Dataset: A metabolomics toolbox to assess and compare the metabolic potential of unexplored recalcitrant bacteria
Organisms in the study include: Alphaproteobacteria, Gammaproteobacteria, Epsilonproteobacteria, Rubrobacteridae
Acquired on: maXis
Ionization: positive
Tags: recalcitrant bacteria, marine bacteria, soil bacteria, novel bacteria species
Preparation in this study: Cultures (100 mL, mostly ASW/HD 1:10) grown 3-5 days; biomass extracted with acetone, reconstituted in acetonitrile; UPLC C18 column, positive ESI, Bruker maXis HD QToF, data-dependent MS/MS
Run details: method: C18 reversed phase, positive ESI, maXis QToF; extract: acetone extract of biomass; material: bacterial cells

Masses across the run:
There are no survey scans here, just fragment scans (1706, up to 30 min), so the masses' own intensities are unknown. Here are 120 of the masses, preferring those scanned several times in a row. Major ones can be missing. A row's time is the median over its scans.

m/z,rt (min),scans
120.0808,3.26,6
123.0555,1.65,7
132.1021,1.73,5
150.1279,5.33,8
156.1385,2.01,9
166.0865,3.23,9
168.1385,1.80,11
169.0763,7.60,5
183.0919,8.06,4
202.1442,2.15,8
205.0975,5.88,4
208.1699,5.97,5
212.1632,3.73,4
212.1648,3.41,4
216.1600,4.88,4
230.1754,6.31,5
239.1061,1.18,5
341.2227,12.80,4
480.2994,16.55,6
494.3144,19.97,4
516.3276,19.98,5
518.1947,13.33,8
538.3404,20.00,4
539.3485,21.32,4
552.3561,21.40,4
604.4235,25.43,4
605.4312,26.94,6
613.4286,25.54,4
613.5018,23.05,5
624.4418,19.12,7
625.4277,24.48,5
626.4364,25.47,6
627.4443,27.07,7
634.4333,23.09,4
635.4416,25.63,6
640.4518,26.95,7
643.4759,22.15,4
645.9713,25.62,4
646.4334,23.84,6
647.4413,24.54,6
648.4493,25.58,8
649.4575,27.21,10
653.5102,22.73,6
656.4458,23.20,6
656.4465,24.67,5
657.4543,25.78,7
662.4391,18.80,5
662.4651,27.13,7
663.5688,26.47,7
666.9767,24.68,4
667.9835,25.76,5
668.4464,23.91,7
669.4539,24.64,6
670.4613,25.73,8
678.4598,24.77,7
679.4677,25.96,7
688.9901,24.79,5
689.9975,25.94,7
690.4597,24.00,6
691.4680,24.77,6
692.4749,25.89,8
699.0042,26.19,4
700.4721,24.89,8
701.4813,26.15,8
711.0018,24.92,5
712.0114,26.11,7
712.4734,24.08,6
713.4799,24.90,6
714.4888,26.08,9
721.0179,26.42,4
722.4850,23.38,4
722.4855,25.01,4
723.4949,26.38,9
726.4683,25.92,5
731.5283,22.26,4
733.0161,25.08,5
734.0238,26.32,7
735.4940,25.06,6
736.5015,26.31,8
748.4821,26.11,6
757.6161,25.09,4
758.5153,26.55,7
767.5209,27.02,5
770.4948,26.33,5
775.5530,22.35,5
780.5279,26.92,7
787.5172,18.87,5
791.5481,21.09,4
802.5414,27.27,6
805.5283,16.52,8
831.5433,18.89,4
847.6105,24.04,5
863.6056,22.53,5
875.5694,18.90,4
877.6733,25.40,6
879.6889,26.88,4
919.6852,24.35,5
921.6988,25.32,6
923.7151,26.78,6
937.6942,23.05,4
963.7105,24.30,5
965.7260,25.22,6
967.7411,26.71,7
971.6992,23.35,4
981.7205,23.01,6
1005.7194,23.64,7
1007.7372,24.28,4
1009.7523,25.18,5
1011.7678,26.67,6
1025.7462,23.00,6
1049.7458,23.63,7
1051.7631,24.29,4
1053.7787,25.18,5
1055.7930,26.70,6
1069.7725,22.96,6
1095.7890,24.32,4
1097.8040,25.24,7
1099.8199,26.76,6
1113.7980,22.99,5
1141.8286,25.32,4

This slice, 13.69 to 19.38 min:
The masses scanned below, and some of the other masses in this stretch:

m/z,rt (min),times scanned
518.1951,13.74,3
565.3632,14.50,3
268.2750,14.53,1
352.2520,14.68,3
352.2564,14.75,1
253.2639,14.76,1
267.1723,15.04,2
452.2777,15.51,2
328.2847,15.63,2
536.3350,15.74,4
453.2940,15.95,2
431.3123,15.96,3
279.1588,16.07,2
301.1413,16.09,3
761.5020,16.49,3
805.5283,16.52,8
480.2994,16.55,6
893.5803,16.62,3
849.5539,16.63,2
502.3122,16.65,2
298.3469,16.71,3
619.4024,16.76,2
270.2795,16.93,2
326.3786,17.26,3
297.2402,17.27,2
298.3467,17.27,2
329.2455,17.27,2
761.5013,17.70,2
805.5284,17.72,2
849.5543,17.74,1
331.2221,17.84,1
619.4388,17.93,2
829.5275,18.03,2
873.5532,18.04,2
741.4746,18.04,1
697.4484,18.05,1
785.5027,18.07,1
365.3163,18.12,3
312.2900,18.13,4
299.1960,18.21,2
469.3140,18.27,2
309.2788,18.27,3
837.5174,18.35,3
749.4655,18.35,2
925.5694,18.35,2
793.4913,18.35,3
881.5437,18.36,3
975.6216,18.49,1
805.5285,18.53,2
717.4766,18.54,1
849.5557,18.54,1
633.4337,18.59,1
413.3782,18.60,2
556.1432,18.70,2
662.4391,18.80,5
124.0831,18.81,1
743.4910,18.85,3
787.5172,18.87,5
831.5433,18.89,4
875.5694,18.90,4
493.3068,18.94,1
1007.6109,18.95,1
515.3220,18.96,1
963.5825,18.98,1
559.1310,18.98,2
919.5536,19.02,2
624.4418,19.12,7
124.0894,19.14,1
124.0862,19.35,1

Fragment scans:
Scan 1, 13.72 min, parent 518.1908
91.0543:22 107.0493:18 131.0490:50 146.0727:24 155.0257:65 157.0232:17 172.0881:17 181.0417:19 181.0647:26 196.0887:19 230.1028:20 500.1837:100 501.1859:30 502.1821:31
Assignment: Reads as calcium adduct ion (CaC16H38N4O10S+). Confidence 0.63.

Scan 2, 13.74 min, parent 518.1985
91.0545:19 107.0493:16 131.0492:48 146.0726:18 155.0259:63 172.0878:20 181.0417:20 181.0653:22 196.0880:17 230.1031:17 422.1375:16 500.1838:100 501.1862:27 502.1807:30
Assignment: Reads as calcium adduct ion (CaC16H38N4O10S+). Confidence 0.63.

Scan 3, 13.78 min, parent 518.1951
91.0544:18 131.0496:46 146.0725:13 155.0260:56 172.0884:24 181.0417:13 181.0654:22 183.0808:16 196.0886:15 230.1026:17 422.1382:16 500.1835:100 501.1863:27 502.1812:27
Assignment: Reads as calcium adduct ion (CaC16H38N4O10S+). Confidence 0.63.

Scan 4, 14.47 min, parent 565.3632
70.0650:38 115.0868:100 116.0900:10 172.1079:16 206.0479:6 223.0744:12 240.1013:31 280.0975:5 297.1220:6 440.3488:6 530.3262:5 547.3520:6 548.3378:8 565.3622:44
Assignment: Ranked ion formulas (unconfirmed): C26H53N4O7S+, score 0.16. By mass alone: 115.0868 C5H11N2O+, 70.0650 C4H8N+.

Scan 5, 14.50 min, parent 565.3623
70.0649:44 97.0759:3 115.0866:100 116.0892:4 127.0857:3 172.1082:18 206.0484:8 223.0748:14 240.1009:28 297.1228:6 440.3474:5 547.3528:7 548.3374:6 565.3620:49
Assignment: C27H46FN8O4+ fits the precursor's mass; [M+H]+ of C27H45FN8O4. Structure not assigned.
Peak assignments:
  565.3620 precursor
  548.3374 C27H43FN7O4+ (NH3 lost)
  547.3528 C27H44FN8O3+ (H2O lost)
  206.0484 C8H5FN5O+
  172.1082 C7H14N3O2+
  115.0866 C5H11N2O+
  70.0649 C4H8N+

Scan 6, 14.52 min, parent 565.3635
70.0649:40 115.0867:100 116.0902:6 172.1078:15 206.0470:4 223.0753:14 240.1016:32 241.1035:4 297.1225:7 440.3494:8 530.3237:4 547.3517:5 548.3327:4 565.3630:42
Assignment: Ranked ion formulas (unconfirmed): C27H54N2O8P+, score 0.32. By mass alone: 172.1078 C7H14N3O2+, 115.0867 C5H11N2O+, 70.0649 C4H8N+.

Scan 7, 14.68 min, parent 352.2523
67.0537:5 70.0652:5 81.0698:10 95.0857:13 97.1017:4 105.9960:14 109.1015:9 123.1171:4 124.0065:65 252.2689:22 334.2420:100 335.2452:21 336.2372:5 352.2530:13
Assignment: Likely formula C17H37NO4S ([M+H]+, ion C17H38NO4S+). Confidence 0.98. Likely class: Organic sulfonic acids and derivatives.
Peak assignments:
  352.2530 precursor
  334.2420 C17H36NO3S+ (H2O lost)
  252.2689 C17H34N+
  124.0065 C2H6NO3S+
  123.1171 C9H15+
  109.1015 C8H13+
  105.9960 C2H4NO2S+
  97.1017 C7H13+
  95.0857 C7H11+
  81.0698 C6H9+
  70.0652 C4H8N+
  67.0537 C5H7+

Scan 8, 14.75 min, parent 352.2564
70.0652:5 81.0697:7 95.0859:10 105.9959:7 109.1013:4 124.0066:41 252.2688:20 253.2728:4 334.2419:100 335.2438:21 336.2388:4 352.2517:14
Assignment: By mass alone: 95.0859 C7H11+, 81.0697 C6H9+.

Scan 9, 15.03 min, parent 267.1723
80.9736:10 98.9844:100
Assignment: Likely formula C12H27O4P ([M+H]+, ion C12H28O4P+). Confidence 0.97. Likely class: Organic phosphoric acids and derivatives.
Peak assignments:
  98.9844 H4O4P+
  80.9736 H2O3P+

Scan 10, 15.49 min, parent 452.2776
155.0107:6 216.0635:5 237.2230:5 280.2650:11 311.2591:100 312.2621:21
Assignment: Fragments are those of a lysophosphatidylethanolamine. Mass fits LPE 16:1, C21H42NO7P, as [M+H]+.
Peak assignments:
  311.2591 C19H35O3+
  280.2650 C18H34NO+
  237.2230 C16H29O+
  216.0635 C5H15NO6P+
  155.0107 C3H8O5P+

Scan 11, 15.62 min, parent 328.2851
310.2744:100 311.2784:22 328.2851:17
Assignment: Likely formula C19H37NO3 ([M+H]+, ion C19H38NO3+). Confidence 0.81.
Peak assignments:
  328.2851 precursor
  310.2744 C19H36NO2+ (H2O lost)

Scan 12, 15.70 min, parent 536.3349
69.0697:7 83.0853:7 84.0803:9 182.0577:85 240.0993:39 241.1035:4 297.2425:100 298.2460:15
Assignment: Tentative composition C26H51NO8P+. Confidence 0.57.
Chance of each structure for C26H50NO8P [M+H]+:
  CCCCCC=CCCCCCCCC(=O)OCC(O)COP(=O)(O)OCCNC(=O)CCCCC (36%)
  CCCCCC(=O)NCCOP(=O)(O)OCC(COC=CCCCCCCCCC(C)C)OC(C)=O (3%)
  not listed (61%)
Peak assignments:
  297.2425 C18H33O3+
  240.0993 C8H19NO5P+
  182.0577 C5H13NO4P+
  84.0803 C5H10N+
  83.0853 C6H11+
  69.0697 C5H9+

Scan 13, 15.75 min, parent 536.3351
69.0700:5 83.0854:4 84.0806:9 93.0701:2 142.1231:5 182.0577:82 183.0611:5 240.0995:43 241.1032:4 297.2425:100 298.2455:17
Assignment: Tentative composition C26H51NO8P+. Confidence 0.57.
Chance of each structure for C26H50NO8P [M+H]+:
  CCCCCC=CCCCCCCCC(=O)OCC(O)COP(=O)(O)OCCNC(=O)CCCCC (36%)
  CCCCCC(=O)NCCOP(=O)(O)OCC(COC=CCCCCCCCCC(C)C)OC(C)=O (3%)
  not listed (61%)
Peak assignments:
  297.2425 C18H33O3+
  240.0995 C8H19NO5P+
  182.0577 C5H13NO4P+
  142.1231 C8H16NO+
  84.0806 C5H10N+
  69.0700 C5H9+

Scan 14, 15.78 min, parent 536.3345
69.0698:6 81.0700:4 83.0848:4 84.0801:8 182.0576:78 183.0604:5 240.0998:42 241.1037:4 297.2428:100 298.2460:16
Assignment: Tentative composition C26H51NO8P+. Confidence 0.57.
Chance of each structure for C26H50NO8P [M+H]+:
  CCCCCC=CCCCCCCCC(=O)OCC(O)COP(=O)(O)OCCNC(=O)CCCCC (36%)
  CCCCCC(=O)NCCOP(=O)(O)OCC(COC=CCCCCCCCCC(C)C)OC(C)=O (3%)
  not listed (61%)
Peak assignments:
  297.2428 C18H33O3+
  240.0998 C8H19NO5P+
  182.0576 C5H13NO4P+
  84.0801 C5H10N+
  69.0698 C5H9+

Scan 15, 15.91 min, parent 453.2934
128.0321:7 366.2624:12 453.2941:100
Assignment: Likely formula C22H42N2O6 ([M+Na]+, ion C22H42N2NaO6+). Confidence 0.92. Likely class: Carboxylic acids and derivatives. This scan alone may not settle the call.
Chance of each structure for C22H42N2O6 [M+Na]+:
  N-3-hydroxy-13-methyl-hexadecanoyl glycyl-serine, CC(C)CCCCCCCCCCCC(O)CC(=O)NCC(=O)NC(CO)C(=O)O (23%)
  CCCCCCCCCCCCCCC(O)CC(=O)NCC(=O)NC(CO)C(=O)O (in silico) (5%)
  CCCC(C)CCCCCCCCCC(O)CC(=O)NCC(=O)NC(CO)C(=O)O (3%)
  not listed (69%)
Peak assignments:
  453.2941 precursor
  128.0321 C3H7NNaO3+

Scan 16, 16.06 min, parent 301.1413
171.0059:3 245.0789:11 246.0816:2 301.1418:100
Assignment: [M+Na]+ of C16H22O4; probably Dibutyl phthalate, CCCCOC(=O)c1ccccc1C(=O)OCCCC or a near isomer. Confidence 0.74. Likely class: Benzene and substituted derivatives.
Peak assignments:
  301.1418 precursor
  245.0789 C12H14NaO4+ (C4H8 lost)

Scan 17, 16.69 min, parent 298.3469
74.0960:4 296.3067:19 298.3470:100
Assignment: Ion formula C20H44N+; adduct and structure open.

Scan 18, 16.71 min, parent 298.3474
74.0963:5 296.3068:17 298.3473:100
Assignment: Ion formula C20H44N+; adduct and structure open.

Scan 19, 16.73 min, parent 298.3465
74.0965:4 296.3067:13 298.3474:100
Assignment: Ion formula C20H44N+; adduct and structure open.

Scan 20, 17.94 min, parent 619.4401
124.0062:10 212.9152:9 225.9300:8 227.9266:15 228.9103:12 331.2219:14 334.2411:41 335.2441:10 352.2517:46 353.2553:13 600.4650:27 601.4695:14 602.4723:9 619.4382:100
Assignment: Unassigned.

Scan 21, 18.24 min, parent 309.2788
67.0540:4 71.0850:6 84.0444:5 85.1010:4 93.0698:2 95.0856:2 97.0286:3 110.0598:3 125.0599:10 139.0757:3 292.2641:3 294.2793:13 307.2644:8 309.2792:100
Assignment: Tentative composition C20H37O2+. This scan alone may not settle the call. Confidence 0.74.
Peak assignments:
  309.2792 precursor
  139.0757 C8H11O2+
  125.0599 C7H9O2+
  97.0286 C5H5O2+
  95.0856 C7H11+
  93.0698 C7H9+
  85.1010 C6H13+
  71.0850 C5H11+
  67.0540 C5H7+

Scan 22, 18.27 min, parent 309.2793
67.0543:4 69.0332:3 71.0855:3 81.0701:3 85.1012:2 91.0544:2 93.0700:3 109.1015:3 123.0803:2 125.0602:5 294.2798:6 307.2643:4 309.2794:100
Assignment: Tentative composition C20H37O2+. Confidence 0.76.
Peak assignments:
  309.2794 precursor
  125.0602 C7H9O2+
  123.0803 C8H11O+
  109.1015 C8H13+
  93.0700 C7H9+
  91.0544 C7H7+
  85.1012 C6H13+
  81.0701 C6H9+
  71.0855 C5H11+
  69.0332 C4H5O+
  67.0543 C5H7+

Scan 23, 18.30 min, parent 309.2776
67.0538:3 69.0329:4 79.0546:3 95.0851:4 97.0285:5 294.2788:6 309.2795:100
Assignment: Tentative composition C20H37O2+. This scan alone may not settle the call. Confidence 0.74.
Peak assignments:
  309.2795 precursor
  97.0285 C5H5O2+
  95.0851 C7H11+
  79.0546 C6H7+
  69.0329 C4H5O+
  67.0538 C5H7+

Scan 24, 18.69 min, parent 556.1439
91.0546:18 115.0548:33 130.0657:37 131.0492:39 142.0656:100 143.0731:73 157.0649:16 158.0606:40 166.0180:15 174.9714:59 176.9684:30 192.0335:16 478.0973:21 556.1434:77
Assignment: Mass differences fit C6H6 to 478.0973. By mass alone: 142.0656 C10H8N+, 130.0657 C9H8N+, 115.0548 C9H7+, 91.0546 C7H7+.

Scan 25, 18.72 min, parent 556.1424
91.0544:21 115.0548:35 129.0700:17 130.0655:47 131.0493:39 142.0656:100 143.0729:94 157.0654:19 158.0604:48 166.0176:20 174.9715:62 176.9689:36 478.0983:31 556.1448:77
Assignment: Mass differences fit C6H6 to 478.0983. By mass alone: 142.0656 C10H8N+, 130.0655 C9H8N+, 129.0700 C10H9+, 115.0548 C9H7+, 91.0544 C7H7+.

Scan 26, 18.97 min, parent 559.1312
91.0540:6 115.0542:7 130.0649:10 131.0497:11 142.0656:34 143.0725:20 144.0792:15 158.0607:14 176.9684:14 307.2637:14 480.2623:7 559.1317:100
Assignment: By mass alone: 142.0656 C10H8N+, 130.0649 C9H8N+, 115.0542 C9H7+, 91.0540 C7H7+.

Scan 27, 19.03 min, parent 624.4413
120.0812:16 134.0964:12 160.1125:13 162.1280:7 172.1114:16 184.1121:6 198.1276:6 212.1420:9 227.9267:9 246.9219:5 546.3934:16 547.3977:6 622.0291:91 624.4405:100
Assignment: Mass differences fit C6H6 to 546.3934. By mass alone: 162.1280 C11H16N+, 160.1125 C11H14N+, 134.0964 C9H12N+, 120.0812 C8H10N+.

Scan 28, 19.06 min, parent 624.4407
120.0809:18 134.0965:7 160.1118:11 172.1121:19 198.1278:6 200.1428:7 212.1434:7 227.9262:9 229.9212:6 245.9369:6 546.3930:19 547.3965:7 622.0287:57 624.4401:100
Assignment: Mass differences fit C6H6 to 546.3930. By mass alone: 172.1121 C12H14N+, 160.1118 C11H14N+, 134.0965 C9H12N+, 120.0809 C8H10N+.

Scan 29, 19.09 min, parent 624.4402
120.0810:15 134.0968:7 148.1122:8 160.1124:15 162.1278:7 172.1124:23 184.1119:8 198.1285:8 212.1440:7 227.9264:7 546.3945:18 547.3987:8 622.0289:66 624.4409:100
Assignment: Mass differences fit C6H6 to 546.3945. By mass alone: 172.1124 C12H14N+, 162.1278 C11H16N+, 160.1124 C11H14N+, 148.1122 C10H14N+, 134.0968 C9H12N+, 120.0810 C8H10N+.

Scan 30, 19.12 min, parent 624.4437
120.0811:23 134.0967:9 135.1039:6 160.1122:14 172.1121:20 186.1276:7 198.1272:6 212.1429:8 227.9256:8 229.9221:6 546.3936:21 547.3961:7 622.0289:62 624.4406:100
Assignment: By mass alone: 172.1121 C12H14N+, 160.1122 C11H14N+, 134.0967 C9H12N+, 120.0811 C8H10N+.

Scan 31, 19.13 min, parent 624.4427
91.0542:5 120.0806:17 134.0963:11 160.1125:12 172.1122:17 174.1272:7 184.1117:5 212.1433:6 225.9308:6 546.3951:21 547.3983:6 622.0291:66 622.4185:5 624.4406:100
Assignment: Mass differences fit C6H6 to 546.3951. By mass alone: 172.1122 C12H14N+, 160.1125 C11H14N+, 134.0963 C9H12N+, 120.0806 C8H10N+, 91.0542 C7H7+.

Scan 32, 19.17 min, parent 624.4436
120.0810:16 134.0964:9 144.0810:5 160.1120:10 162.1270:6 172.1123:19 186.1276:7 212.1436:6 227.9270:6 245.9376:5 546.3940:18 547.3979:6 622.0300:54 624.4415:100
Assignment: Mass differences fit C6H6 to 546.3940. By mass alone: 172.1123 C12H14N+, 160.1120 C11H14N+, 144.0810 C10H10N+, 134.0964 C9H12N+, 120.0810 C8H10N+.

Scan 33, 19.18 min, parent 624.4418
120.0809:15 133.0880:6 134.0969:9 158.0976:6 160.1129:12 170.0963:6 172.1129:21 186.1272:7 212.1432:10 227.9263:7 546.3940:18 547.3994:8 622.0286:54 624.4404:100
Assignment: Mass differences fit C6H6 to 546.3940. By mass alone: 172.1129 C12H14N+, 170.0963 C12H12N+, 160.1129 C11H14N+, 158.0976 C11H12N+, 134.0969 C9H12N+, 120.0809 C8H10N+.

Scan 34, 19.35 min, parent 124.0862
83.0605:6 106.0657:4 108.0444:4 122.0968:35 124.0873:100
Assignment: Tentative composition C6H10N3+. This scan alone may not settle the call.

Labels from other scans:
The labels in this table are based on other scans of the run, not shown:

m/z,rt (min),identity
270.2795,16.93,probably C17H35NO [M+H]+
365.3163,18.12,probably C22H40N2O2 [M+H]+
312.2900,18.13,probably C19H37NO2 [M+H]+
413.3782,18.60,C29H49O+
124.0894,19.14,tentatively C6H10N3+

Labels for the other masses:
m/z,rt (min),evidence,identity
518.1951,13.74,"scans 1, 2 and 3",probably a calcium adduct ion
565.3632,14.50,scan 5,probably C27H45FN8O4 [M+H]+
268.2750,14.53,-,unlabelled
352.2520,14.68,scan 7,probably C17H37NO4S [M+H]+
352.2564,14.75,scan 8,unlabelled
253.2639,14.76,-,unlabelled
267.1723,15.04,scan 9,probably C12H27O4P [M+H]+
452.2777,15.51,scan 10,"LPE 16:1, C21H42NO7P [M+H]+"
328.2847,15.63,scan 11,probably C19H37NO3 [M+H]+
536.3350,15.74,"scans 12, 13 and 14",tentatively C26H51NO8P+
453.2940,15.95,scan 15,probably C22H42N2O6 [M+Na]+
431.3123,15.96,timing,probably [M+H]+ of the molecule that gives 453.2940 (C22H42N2O6)
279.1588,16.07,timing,"probably [M+H]+ of the molecule that gives 301.1413 (likely Dibutyl phthalate or an isomer), usually a lab contaminant"
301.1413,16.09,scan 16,"likely Dibutyl phthalate or an isomer, C16H22O4 [M+Na]+, usually a lab contaminant"
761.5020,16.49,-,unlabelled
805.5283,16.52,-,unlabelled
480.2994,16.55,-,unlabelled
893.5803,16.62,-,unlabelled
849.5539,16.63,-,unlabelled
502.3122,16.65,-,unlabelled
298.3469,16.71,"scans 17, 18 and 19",probably C20H44N+
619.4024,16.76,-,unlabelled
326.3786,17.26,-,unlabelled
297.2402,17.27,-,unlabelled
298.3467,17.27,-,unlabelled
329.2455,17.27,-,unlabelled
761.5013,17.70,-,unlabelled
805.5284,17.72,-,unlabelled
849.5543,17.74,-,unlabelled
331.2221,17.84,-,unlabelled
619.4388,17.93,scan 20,unlabelled
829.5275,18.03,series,"probably a PEG-type polymer or detergent, one of a series with steps of C2H4O"
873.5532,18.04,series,"probably a PEG-type polymer or detergent, one of a series with steps of C2H4O"
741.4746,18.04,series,"probably a PEG-type polymer or detergent, one of a series with steps of C2H4O"
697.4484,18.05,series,"probably a PEG-type polymer or detergent, one of a series with steps of C2H4O"
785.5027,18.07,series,"probably a PEG-type polymer or detergent, one of a series with steps of C2H4O"
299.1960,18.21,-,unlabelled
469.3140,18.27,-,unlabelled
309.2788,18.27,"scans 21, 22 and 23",tentatively C20H37O2+
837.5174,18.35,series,"probably a PEG-type polymer or detergent, one of a series with steps of C2H4O"
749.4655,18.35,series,"probably a PEG-type polymer or detergent, one of a series with steps of C2H4O"
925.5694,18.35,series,"probably a PEG-type polymer or detergent, one of a series with steps of C2H4O"
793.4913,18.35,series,"probably a PEG-type polymer or detergent, one of a series with steps of C2H4O"
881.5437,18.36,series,"probably a PEG-type polymer or detergent, one of a series with steps of C2H4O"
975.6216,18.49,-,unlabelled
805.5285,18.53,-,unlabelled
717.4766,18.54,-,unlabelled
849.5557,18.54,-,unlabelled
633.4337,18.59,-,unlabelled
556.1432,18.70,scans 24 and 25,unlabelled
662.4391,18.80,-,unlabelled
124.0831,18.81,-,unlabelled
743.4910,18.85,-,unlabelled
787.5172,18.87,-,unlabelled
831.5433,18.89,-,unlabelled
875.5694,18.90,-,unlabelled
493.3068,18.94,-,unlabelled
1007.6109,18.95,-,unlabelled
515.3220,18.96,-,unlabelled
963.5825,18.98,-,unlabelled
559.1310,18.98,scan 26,unlabelled
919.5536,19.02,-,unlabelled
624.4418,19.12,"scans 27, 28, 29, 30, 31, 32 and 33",unlabelled
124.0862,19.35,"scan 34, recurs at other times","tentatively C6H10N3+ (perhaps background, or a peak's tail)"

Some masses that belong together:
- At 15.95 min, 2 masses probably come from one molecule, C22H42N2O6: 453.2940 [M+Na]+ and 431.3123 [M+H]+.
- At 16.09 min, 2 masses probably come from one molecule, likely Dibutyl phthalate or an isomer (C16H22O4), usually a lab contaminant: 301.1413 [M+Na]+ and 279.1588 [M+H]+.